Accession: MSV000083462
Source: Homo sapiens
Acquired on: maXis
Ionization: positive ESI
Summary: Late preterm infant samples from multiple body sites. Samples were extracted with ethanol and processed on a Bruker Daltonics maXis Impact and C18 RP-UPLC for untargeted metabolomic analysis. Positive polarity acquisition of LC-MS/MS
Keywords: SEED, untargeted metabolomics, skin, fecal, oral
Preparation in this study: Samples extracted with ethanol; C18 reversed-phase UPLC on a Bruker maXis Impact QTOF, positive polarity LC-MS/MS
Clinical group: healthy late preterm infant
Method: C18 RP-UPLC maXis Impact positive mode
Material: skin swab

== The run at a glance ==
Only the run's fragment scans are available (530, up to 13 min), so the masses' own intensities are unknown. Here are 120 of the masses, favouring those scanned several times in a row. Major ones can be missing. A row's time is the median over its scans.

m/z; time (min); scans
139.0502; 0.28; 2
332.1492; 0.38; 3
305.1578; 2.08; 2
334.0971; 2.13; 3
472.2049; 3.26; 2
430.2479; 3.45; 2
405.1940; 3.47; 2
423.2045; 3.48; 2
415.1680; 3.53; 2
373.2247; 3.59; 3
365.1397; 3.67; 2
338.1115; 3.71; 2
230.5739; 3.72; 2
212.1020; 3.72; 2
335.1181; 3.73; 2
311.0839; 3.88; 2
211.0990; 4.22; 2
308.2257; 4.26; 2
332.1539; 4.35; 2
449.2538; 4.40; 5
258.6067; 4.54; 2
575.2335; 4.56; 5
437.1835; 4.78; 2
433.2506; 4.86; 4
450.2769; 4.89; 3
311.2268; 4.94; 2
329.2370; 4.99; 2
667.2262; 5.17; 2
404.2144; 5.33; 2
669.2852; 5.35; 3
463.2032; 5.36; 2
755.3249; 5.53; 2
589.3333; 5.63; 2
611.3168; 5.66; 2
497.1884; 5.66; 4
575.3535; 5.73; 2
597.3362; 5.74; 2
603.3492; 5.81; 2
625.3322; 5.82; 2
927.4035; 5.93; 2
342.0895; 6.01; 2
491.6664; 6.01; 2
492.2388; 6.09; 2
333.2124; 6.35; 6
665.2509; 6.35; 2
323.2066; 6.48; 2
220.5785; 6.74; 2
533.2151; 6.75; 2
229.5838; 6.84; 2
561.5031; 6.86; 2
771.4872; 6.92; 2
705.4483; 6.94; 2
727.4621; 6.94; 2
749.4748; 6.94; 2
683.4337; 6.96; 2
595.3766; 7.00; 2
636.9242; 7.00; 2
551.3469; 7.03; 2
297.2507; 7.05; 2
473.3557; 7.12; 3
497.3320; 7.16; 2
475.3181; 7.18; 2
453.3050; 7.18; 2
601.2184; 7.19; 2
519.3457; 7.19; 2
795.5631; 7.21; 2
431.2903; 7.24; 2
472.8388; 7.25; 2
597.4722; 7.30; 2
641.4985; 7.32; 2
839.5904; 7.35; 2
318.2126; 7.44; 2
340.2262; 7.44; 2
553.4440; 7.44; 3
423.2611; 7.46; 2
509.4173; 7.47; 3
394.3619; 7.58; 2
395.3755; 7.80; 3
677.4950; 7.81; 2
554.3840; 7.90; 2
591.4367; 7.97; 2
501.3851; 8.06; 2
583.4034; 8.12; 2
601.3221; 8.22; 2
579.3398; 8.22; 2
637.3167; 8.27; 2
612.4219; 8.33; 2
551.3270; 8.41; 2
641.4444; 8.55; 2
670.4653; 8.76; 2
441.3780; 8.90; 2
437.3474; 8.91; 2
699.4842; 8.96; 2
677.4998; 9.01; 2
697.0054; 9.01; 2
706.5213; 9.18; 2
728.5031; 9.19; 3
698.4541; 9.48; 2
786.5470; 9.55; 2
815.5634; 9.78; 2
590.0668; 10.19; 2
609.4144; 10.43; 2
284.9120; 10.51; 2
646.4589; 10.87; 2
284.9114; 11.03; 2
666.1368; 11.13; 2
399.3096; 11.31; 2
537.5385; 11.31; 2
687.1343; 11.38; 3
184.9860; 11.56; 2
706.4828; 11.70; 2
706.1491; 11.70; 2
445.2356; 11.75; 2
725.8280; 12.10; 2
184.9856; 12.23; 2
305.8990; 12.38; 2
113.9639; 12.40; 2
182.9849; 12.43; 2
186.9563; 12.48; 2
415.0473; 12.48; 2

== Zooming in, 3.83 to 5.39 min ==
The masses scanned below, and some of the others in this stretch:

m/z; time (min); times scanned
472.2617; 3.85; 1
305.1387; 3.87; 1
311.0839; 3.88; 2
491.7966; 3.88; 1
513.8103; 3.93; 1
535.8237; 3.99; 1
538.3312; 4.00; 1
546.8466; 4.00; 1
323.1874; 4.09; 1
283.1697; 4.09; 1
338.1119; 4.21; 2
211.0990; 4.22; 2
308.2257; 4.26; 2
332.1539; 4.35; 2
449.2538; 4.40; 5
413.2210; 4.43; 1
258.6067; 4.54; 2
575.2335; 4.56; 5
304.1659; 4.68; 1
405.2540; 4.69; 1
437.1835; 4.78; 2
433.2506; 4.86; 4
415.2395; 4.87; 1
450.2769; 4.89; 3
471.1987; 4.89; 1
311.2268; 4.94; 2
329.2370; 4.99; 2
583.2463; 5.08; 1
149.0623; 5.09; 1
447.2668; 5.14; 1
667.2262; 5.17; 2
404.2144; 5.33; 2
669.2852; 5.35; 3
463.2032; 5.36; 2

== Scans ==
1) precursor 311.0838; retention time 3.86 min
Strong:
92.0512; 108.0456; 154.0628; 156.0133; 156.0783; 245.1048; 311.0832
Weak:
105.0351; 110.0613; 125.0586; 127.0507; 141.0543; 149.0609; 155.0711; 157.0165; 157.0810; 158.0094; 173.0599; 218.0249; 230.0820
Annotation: Tentatively Sulfadimethoxine, COc1cc(NS(=O)(=O)c2ccc(N)cc2)nc(OC)n1 or a related isomer (C12H14N4O4S, [M+H]+). A better scan would help confirm this. Estimated probability 0.59.
Ranked candidates for C12H14N4O4S [M+H]+: Sulfadimethoxine, COc1cc(NS(=O)(=O)c2ccc(N)cc2)nc(OC)n1, p=20%; Sulfadoxine, COc1ncnc(NS(=O)(=O)c2ccc(N)cc2)c1OC, p=6%; something else, p=74%
Peak formulas, by exact mass: 108.0456 = C6H6NO+; 149.0609 = C9H9O2+; 155.0711 = C8H11O3+; 156.0133 = C6H6NO2S+; 245.1048 = C12H13N4O2+ loss of H2O2S; 311.0832 = C12H15N4O4S+ precursor

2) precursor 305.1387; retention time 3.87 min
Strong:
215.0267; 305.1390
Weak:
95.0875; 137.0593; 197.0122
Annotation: Best ion formula, uncertain: C15H22NaO5+. A better scan would help confirm this.

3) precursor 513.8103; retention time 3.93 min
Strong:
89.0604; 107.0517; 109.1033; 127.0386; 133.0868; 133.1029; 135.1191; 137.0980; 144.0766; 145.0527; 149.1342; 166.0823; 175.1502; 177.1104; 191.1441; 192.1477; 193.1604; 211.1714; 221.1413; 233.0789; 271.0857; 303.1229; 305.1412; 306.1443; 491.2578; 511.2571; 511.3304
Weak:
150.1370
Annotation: Low-mass fragments fit 149.1342 C11H17+, 137.0980 C9H13O+, 89.0604 C4H9O2+. Commonly read as 89.0604 (polyethylene glycol unit), though other structures fit.

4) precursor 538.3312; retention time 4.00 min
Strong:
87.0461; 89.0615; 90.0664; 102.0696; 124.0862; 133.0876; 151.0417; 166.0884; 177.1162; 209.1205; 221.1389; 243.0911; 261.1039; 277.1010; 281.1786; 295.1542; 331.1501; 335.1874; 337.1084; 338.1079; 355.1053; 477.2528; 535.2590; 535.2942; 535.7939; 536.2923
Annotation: Low-mass fragments fit 89.0615 C4H9O2+, 87.0461 C4H7O2+. Commonly read as 89.0615 (polyethylene glycol unit), though other structures fit.

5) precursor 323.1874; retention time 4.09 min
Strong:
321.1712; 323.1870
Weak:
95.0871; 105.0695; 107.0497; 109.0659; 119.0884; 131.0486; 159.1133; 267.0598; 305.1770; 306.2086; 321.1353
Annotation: Best ion formula, uncertain: C18H27O5+. A better scan would help confirm this.

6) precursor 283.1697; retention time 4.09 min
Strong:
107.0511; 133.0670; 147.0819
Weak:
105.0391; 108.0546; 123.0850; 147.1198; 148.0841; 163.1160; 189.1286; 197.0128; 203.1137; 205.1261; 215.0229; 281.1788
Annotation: Best ion formula, uncertain: C19H23O2+. A better scan would help confirm this. Estimated probability 0.74.
Peak formulas, by exact mass: 107.0511 = C7H7O+; 147.0819 = C10H11O+; 189.1286 = C13H17O+ loss of C6H6O

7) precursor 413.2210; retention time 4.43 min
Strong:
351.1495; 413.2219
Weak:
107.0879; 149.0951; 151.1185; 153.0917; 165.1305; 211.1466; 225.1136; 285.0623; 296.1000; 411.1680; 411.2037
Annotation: Best ion formula, uncertain: C21H33O8+. A better scan would help confirm this.

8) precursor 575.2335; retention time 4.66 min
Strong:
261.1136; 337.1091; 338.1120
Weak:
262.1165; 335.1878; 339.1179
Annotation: Best ion formula, uncertain: C31H36NaO9+. Estimated probability 0.60.
Peak formulas, by exact mass: 261.1136 = C15H17O4+

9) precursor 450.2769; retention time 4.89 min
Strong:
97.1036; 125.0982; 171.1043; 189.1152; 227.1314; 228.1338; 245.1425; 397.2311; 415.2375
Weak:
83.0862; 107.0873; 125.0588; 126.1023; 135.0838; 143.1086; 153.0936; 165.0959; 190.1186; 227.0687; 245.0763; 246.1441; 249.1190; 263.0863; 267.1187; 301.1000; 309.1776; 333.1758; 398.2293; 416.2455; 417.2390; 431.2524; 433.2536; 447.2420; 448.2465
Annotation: Neutral losses: H2O + NH3 to 415.2375. Low-mass fragments fit 143.1086 C8H15O2+, 125.0982 C8H13O+. Tentative formulas, best first: C24H40N3O3S+, score 0.13.

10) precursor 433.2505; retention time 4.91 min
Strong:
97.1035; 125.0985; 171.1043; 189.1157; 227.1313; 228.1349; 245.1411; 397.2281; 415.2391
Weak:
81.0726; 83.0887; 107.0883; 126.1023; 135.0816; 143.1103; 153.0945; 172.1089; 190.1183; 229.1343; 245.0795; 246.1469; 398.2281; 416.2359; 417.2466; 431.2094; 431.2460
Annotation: Neutral losses: H2O to 415.2391, 2 H2O to 397.2281.

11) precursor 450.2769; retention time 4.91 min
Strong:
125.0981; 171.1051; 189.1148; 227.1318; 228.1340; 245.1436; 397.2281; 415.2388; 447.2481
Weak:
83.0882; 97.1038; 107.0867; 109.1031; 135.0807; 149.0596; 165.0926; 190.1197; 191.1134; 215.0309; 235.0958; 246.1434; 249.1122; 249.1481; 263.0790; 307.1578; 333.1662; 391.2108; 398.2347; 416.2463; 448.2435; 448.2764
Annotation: Neutral losses: H2O + NH3 to 415.2388. Low-mass fragments fit 125.0981 C8H13O+, 109.1031 C8H13+, 107.0867 C8H11+. Tentative formulas, best first: C27H36N3O3+, score 0.22.

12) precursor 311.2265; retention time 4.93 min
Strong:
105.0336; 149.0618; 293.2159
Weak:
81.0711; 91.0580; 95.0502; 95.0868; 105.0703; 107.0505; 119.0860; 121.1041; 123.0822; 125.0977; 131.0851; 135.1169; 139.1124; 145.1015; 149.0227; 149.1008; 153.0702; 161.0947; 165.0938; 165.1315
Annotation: Best ion formula, uncertain: C18H31O4+. Estimated probability 0.72.
Peak formulas, by exact mass: 81.0711 = C6H9+; 95.0502 = C6H7O+; 95.0868 = C7H11+; 105.0336 = C7H5O+; 105.0703 = C8H9+; 107.0505 = C7H7O+; 119.0860 = C9H11+; 123.0822 = C8H11O+; 125.0977 = C8H13O+; 131.0851 = C10H11+; 135.1169 = C10H15+; 139.1124 = C9H15O+; 145.1015 = C11H13+; 149.0618 = C9H9O2+; 153.0702 = C12H9+; 161.0947 = C11H13O+

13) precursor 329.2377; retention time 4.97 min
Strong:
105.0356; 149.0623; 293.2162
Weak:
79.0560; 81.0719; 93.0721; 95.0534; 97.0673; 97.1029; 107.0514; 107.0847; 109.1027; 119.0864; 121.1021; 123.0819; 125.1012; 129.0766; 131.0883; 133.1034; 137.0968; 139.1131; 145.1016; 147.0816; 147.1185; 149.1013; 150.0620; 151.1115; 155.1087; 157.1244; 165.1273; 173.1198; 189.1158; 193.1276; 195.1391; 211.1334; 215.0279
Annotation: Neutral losses: 2 H2O to 293.2162. Low-mass fragments fit 157.1244 C9H17O2+.

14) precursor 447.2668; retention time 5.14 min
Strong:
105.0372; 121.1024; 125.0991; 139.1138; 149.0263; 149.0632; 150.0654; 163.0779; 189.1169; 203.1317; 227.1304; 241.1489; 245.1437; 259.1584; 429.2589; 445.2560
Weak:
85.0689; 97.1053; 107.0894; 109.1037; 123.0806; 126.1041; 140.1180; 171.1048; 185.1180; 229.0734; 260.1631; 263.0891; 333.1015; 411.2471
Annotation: Neutral losses: H2O to 429.2589. Low-mass fragments fit 139.1138 C9H15O+, 121.1024 C9H13+. Tentative formulas, best first: C25H39N2O3S+, score 0.13.

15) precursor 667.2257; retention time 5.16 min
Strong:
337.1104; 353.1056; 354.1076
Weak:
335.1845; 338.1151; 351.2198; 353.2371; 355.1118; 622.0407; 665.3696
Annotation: Tentative formulas, best first: C31H39O16+, score 0.36.

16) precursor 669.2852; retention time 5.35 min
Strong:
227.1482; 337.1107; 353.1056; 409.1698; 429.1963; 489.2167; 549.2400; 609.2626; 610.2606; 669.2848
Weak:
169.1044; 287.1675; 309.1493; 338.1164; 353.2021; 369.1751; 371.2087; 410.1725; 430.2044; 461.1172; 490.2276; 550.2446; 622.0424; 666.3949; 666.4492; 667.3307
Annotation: Neutral losses: C2H4O2 to 609.2626, C6H12O6 to 489.2167.

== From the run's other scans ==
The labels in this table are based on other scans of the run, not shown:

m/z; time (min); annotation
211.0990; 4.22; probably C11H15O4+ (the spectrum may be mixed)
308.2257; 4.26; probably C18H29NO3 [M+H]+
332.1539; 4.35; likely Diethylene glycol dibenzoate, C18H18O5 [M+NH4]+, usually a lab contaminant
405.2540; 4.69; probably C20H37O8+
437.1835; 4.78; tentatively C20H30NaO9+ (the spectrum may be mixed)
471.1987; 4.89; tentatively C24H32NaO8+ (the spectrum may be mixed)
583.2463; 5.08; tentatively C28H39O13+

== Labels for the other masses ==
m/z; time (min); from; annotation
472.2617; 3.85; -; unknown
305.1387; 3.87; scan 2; tentatively C15H22NaO5+
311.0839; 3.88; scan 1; tentatively Sulfadimethoxine or an isomer, C12H14N4O4S [M+H]+, often an added standard
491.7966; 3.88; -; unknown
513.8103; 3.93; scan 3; unknown
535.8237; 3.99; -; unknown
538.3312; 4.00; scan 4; unknown
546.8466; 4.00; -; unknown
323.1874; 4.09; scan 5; tentatively C18H27O5+
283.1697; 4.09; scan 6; tentatively C19H23O2+
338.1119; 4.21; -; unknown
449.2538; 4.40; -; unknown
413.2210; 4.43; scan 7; tentatively C21H33O8+
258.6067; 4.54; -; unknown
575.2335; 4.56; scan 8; tentatively C31H36NaO9+
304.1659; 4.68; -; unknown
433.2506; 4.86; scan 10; unknown
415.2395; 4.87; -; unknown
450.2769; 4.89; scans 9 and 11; unknown
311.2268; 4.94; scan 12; tentatively C18H31O4+
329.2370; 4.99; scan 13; unknown
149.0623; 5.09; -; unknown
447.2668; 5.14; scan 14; unknown
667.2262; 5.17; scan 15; unknown
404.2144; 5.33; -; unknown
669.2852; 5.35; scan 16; unknown
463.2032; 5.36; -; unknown